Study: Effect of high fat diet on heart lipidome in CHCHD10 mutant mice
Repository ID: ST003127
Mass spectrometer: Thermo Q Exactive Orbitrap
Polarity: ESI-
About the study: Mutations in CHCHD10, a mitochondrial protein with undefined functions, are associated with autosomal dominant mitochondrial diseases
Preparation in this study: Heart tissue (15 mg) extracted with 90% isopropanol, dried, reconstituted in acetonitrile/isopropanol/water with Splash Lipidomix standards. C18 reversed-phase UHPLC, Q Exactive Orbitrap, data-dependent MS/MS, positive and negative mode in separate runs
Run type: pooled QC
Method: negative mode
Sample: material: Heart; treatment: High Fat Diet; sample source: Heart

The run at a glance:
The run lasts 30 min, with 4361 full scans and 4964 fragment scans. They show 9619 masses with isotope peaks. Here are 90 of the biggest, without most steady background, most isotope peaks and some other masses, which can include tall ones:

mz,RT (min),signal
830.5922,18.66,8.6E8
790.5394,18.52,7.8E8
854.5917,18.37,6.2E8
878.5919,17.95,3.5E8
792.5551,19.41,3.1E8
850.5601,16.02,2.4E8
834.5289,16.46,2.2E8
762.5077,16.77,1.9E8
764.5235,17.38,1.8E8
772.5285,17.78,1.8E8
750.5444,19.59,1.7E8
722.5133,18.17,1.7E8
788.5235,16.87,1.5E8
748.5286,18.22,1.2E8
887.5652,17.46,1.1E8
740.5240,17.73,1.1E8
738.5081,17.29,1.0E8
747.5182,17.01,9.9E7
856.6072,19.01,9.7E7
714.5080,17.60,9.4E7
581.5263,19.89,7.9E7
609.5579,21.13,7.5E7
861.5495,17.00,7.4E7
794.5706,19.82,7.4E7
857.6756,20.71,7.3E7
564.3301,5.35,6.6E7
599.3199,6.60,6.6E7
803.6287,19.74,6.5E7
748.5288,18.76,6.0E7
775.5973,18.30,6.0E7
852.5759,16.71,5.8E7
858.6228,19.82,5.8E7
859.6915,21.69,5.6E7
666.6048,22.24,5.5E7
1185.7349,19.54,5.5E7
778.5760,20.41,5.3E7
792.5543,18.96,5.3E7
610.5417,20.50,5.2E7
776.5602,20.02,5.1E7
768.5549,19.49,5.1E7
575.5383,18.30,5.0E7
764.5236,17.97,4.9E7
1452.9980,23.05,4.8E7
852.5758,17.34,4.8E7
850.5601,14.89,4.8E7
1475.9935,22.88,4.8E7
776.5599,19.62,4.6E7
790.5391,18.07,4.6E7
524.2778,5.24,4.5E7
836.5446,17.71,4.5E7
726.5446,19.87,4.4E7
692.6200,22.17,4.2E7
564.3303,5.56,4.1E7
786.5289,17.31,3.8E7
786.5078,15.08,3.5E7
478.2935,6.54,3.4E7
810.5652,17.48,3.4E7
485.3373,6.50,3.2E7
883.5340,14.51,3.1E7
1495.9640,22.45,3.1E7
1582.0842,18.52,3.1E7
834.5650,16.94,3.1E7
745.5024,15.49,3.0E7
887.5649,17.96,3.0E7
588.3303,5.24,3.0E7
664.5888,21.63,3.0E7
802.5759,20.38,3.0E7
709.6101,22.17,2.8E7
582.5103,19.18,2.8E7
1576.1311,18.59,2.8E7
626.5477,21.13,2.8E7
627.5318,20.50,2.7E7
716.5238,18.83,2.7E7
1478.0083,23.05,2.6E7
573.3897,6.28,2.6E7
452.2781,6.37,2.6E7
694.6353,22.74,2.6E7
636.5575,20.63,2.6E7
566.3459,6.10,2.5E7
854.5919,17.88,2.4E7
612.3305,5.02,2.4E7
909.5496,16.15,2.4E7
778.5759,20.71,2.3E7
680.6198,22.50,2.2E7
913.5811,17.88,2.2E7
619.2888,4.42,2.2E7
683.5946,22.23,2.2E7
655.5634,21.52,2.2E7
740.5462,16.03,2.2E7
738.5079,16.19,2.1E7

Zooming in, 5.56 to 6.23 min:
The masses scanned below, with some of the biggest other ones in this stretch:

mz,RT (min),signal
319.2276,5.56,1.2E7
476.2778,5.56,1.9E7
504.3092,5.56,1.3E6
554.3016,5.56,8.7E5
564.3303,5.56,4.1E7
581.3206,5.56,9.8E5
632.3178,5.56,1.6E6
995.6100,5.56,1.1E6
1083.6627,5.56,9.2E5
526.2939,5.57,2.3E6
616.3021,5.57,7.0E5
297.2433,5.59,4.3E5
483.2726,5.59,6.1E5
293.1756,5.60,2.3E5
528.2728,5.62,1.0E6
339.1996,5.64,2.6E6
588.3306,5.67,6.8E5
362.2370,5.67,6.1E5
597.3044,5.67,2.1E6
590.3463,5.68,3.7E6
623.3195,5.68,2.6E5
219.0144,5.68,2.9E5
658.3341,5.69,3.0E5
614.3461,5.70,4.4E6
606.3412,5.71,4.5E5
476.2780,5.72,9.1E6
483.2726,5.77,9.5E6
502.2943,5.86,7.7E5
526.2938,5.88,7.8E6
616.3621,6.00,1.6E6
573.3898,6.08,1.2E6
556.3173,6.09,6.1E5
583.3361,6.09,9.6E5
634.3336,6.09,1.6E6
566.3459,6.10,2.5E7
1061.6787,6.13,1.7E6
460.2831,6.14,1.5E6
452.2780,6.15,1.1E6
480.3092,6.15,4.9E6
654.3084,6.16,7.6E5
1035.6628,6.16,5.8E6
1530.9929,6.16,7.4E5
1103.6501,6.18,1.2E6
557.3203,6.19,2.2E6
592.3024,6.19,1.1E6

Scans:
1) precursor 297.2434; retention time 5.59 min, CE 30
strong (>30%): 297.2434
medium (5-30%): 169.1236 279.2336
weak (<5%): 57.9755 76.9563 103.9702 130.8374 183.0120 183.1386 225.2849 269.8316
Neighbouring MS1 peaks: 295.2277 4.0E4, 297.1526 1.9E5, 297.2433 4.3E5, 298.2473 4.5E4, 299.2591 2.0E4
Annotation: C18H33O3-; most likely C18H34O3 as [M-H]-. No structure assigned. Class: Fatty Acyls. This scan alone may not settle the call.
Peak formulas, by exact mass: 169.1236 = C10H17O2-; 183.1386 = C11H19O2-; 279.2336 = C18H31O2- (loss of H2O); 297.2434 = C18H33O3- (precursor)

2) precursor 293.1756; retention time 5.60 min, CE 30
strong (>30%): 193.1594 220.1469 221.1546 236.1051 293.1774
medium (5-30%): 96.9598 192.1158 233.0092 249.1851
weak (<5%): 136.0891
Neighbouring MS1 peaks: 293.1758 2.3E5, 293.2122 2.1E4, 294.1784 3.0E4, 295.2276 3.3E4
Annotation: [M-H]- of C17H26O4; probably CC(C)(C)C1=CC(O)(CCC(=O)O)C=C(C(C)(C)C)C1=O or a near isomer. Class: Prenol lipids.
Structure candidates for C17H26O4 [M-H]-, most likely first: CC(C)(C)C1=CC(O)(CCC(=O)O)C=C(C(C)(C)C)C1=O, p=0.44; none of these, p=0.56
Peak formulas, by exact mass: 192.1158 = C12H16O2-•; 193.1594 = C13H21O-; 220.1469 = C14H20O2-•; 221.1546 = C14H21O2- (loss of C3H4O2); 236.1051 = C13H16O4-•; 249.1851 = C16H25O2- (loss of CO2); 293.1774 = C17H25O4- (precursor)

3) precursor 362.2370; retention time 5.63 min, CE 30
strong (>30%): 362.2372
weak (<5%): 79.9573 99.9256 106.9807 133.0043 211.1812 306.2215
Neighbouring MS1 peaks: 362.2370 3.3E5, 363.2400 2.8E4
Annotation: Tentative formulas, best first: C18H36NO4S- 0.32.

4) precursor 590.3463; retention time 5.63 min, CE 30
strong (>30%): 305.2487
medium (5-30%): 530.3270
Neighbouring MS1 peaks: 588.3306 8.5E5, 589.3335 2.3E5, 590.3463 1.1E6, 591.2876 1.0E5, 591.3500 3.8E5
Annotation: [M+HCOO]- of LPC 20:3, C28H52NO7P.
Peak formulas, by exact mass: 305.2487 = C20H33O2-

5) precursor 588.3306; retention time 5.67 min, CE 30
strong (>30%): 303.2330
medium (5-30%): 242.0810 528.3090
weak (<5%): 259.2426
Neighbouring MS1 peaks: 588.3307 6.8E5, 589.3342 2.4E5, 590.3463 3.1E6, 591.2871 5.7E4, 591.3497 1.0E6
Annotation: lysophosphatidylcholine; LPC 20:4; C28H50NO7P; [M+HCOO]-.
Peak formulas, by exact mass: 259.2426 = C19H31-; 303.2330 = C20H31O2-; 528.3090 = C27H47NO7P- (loss of C2H4O2)

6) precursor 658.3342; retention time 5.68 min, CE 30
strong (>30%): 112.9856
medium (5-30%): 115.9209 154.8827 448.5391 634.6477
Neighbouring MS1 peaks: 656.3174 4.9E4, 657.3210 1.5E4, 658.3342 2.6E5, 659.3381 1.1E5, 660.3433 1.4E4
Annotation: Comes out with scan 4, and the two masses fit one molecule, C28H52NO7P, as [M+HCOO]- there and [M+HCOO+HCOONa]- here. So this ion is probably C30H54NNaO11P-.
Peak formulas, by exact mass: 112.9856 = C2H2NaO4-

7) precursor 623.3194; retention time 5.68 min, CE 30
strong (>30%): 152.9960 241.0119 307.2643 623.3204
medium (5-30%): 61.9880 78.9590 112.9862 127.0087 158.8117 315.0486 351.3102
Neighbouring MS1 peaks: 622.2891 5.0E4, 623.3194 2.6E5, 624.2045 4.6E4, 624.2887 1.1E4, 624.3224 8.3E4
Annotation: Lipid: LPI 20:2 (C29H53O12P, [M-H]-).
Peak formulas, by exact mass: 78.9590 = O3P-; 152.9960 = C3H6O5P-; 241.0119 = C6H10O8P-; 307.2643 = C20H35O2-; 315.0486 = C9H16O10P-; 623.3204 = C29H52O12P- (precursor)

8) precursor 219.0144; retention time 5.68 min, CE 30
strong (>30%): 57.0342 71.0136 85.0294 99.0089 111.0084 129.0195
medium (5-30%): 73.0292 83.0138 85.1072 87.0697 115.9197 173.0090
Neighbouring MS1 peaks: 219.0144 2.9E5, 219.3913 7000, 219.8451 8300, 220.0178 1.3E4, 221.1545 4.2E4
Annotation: The ion is C7H7O8-.
Peak formulas, by exact mass: 57.0342 = C3H5O-; 71.0136 = C3H3O2-; 73.0292 = C3H5O2-; 83.0138 = C4H3O2-; 85.0294 = C4H5O2-; 99.0089 = C4H3O3-; 111.0084 = C5H3O3-; 129.0195 = C5H5O4- (loss of C2H2O4); 173.0090 = C6H5O6- (loss of CH2O2)

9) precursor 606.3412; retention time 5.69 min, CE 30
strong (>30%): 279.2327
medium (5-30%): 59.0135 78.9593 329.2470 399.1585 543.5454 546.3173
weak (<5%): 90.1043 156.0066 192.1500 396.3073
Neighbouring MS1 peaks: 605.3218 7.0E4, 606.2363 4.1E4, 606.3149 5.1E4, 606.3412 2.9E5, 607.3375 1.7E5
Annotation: Likely the lipid PC 20:2 (C28H52NO8P, [M+HCOO]-).
Peak formulas, by exact mass: 59.0135 = C2H3O2-; 78.9593 = O3P-; 156.0066 = C2H7NO5P-; 279.2327 = C18H31O2-

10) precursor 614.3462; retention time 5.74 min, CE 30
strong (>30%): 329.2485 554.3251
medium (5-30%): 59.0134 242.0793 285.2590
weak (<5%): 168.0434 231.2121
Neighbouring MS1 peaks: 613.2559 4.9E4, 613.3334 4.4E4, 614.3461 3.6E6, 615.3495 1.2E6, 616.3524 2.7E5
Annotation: Lipid: LPC 22:5 (C30H52NO7P, [M+HCOO]-). Double-bond position and branching are not determined.
Peak formulas, by exact mass: 59.0134 = C2H3O2-; 168.0434 = C4H11NO4P-; 231.2121 = C17H27-; 242.0793 = C7H17NO6P-; 285.2590 = C21H33-; 329.2485 = C22H33O2-; 554.3251 = C29H49NO7P- (loss of C2H4O2)

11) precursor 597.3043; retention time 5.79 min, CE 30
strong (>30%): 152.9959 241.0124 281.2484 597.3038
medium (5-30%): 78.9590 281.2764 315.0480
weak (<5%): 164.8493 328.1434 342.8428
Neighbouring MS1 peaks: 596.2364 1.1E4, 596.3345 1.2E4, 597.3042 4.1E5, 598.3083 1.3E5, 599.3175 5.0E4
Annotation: LPI 18:1, C27H51O12P, [M-H]-; lysophosphatidylinositol by its class-specific fragments.
Peak formulas, by exact mass: 78.9590 = O3P-; 152.9959 = C3H6O5P-; 241.0124 = C6H10O8P-; 281.2484 = C18H33O2-; 315.0480 = C9H16O10P-; 597.3038 = C27H50O12P- (precursor)

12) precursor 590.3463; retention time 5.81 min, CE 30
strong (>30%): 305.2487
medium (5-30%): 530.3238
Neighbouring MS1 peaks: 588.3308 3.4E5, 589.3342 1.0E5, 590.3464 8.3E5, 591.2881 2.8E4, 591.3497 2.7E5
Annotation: lysophosphatidylcholine; LPC 20:3; C28H52NO7P; [M+HCOO]-. Double-bond position and branching are not determined.
Peak formulas, by exact mass: 305.2487 = C20H33O2-; 530.3238 = C27H49NO7P- (loss of C2H4O2)

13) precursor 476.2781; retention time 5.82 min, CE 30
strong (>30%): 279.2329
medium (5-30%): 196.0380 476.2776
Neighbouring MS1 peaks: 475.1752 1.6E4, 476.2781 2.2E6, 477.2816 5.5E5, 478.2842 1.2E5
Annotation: LPE 18:2, C23H44NO7P, [M-H]-; lysophosphatidylethanolamine by its class-specific fragments.
Peak formulas, by exact mass: 196.0380 = C5H11NO5P-; 279.2329 = C18H31O2-; 476.2776 = C23H43NO7P- (precursor)

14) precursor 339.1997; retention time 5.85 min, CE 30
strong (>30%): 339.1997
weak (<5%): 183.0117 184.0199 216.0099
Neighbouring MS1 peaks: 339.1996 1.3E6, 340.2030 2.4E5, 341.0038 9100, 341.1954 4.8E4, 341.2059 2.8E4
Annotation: Best ion formula, uncertain: C19H31O3S-.
Structure candidates for C19H32O3S [M-H]-, most likely first: 4-(5-methyldodecan-3-yl)benzenesulfonic acid, CCCCCCCC(C)CC(CC)c1ccc(S(=O)(=O)O)cc1, p=0.09; 4-tridecan-3-ylbenzenesulfonic acid, CCCCCCCCCCC(CC)c1ccc(S(=O)(=O)O)cc1, p=0.03; 4-tridecylbenzenesulfonic acid, CCCCCCCCCCCCCc1ccc(S(=O)(=O)O)cc1, p=0.03; none of these, p=0.85
Peak formulas, by exact mass: 183.0117 = C8H7O3S-; 184.0199 = C8H8O3S-•; 339.1997 = C19H31O3S- (precursor)

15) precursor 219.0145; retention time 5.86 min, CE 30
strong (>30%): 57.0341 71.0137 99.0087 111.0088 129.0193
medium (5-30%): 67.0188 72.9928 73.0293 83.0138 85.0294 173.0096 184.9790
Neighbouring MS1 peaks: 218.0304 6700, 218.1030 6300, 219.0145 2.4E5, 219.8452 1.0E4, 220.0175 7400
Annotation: The ion is C7H7O8-.
Peak formulas, by exact mass: 57.0341 = C3H5O-; 67.0188 = C4H3O-; 71.0137 = C3H3O2-; 72.9928 = C2HO3-; 73.0293 = C3H5O2-; 83.0138 = C4H3O2-; 85.0294 = C4H5O2-; 99.0087 = C4H3O3-; 111.0088 = C5H3O3-; 129.0193 = C5H5O4- (loss of C2H2O4); 173.0096 = C6H5O6- (loss of CH2O2)

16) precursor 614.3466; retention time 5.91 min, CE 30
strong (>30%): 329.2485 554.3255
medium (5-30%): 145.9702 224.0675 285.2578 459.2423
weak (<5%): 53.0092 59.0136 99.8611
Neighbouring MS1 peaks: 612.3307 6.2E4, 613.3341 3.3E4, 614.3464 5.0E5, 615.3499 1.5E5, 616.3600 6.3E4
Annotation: Fragments are those of a lysophosphatidylcholine. Mass fits LPC 22:5, C30H52NO7P, as [M+HCOO]-. The chain is known only by its carbons and double bonds.
Peak formulas, by exact mass: 59.0136 = C2H3O2-; 285.2578 = C21H33-; 329.2485 = C22H33O2-; 554.3255 = C29H49NO7P- (loss of C2H4O2)

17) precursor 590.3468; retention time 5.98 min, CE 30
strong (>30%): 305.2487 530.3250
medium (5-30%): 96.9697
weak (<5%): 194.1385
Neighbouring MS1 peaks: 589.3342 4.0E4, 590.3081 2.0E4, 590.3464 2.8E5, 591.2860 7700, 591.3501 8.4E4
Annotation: [M+HCOO]- of LPC 20:3, C28H52NO7P (rule-based lipid annotation). The chain is known only by its carbons and double bonds.
Peak formulas, by exact mass: 96.9697 = H2O4P-; 305.2487 = C20H33O2-; 530.3250 = C27H49NO7P- (loss of C2H4O2)

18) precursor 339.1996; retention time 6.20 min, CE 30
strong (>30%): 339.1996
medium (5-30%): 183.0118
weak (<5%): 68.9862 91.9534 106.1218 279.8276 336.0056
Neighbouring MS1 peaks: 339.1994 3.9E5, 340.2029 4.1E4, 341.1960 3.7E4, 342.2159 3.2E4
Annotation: Tentative formulas, best first: C19H31O3S- 0.18.

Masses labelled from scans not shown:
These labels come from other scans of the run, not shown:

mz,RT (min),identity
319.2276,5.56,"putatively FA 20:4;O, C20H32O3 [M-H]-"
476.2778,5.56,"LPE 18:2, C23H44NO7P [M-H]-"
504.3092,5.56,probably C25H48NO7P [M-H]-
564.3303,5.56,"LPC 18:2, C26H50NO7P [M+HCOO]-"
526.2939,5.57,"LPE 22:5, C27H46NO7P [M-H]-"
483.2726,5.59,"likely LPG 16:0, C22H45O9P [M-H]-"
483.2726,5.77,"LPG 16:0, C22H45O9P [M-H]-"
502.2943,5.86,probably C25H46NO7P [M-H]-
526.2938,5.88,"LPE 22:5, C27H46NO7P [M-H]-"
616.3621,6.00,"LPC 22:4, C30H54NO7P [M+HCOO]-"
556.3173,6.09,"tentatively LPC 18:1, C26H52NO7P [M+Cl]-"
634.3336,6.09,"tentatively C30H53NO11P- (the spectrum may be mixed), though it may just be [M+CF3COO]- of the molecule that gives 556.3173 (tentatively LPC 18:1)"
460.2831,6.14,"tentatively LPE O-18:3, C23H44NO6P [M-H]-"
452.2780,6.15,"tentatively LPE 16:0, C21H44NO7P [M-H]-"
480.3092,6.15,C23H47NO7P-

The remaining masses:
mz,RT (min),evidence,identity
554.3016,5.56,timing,probably [M+Cl]- of the molecule that gives 564.3303 (LPC 18:2)
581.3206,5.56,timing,probably [M+NO3]- of the molecule that gives 564.3303 (LPC 18:2)
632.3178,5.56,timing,probably [M+HCOO+HCOONa]- of the molecule that gives 564.3303 (LPC 18:2)
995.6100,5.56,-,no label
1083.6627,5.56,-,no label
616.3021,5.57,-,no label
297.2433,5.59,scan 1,probably C18H34O3 [M-H]-
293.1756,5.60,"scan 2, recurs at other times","likely CC(C)(C)C1=CC(O)(CCC(=O)O)C=C(C(C)(C)C)C1=O or an isomer, C17H26O4 [M-H]-, usually a lab contaminant (perhaps background, or a peak's tail)"
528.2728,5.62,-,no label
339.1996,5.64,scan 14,tentatively C19H31O3S-
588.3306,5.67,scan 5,"LPC 20:4, C28H50NO7P [M+HCOO]-"
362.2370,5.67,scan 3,no label
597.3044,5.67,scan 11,"LPI 18:1, C27H51O12P [M-H]-"
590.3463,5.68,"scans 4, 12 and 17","LPC 20:3, C28H52NO7P [M+HCOO]-"
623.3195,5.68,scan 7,"LPI 20:2, C29H53O12P [M-H]-"
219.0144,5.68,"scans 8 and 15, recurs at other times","C7H7O8- (perhaps background, or a peak's tail)"
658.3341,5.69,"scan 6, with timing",probably [M+HCOO+HCOONa]- of the molecule that gives 590.3463 (LPC 20:3)
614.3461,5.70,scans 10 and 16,"LPC 22:5, C30H52NO7P [M+HCOO]-"
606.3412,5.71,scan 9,"likely PC 20:2, C28H52NO8P [M+HCOO]-"
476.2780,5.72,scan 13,"LPE 18:2, C23H44NO7P [M-H]-"
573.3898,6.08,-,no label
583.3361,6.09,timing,probably [M+NO3]- of the molecule that gives 556.3173 (tentatively LPC 18:1)
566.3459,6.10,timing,probably [M+HCOO]- of the molecule that gives 556.3173 (tentatively LPC 18:1)
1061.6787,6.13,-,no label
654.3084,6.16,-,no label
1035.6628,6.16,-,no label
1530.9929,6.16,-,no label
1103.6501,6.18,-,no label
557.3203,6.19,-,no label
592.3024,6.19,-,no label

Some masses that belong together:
- At 5.56 min, 4 masses probably come from one molecule, LPC 18:2 (C26H50NO7P): 564.3303 [M+HCOO]-, 554.3016 [M+Cl]-, 581.3206 [M+NO3]- and 632.3178 [M+HCOO+HCOONa]-.
- At 5.68 min, 2 masses probably come from one molecule, LPC 20:3 (C28H52NO7P): 590.3463 [M+HCOO]- and 658.3341 [M+HCOO+HCOONa]-.
- At 6.09 min, 3 masses probably come from one molecule, tentatively LPC 18:1 (C26H52NO7P): 556.3173 [M+Cl]-, 566.3459 [M+HCOO]- and 583.3361 [M+NO3]-.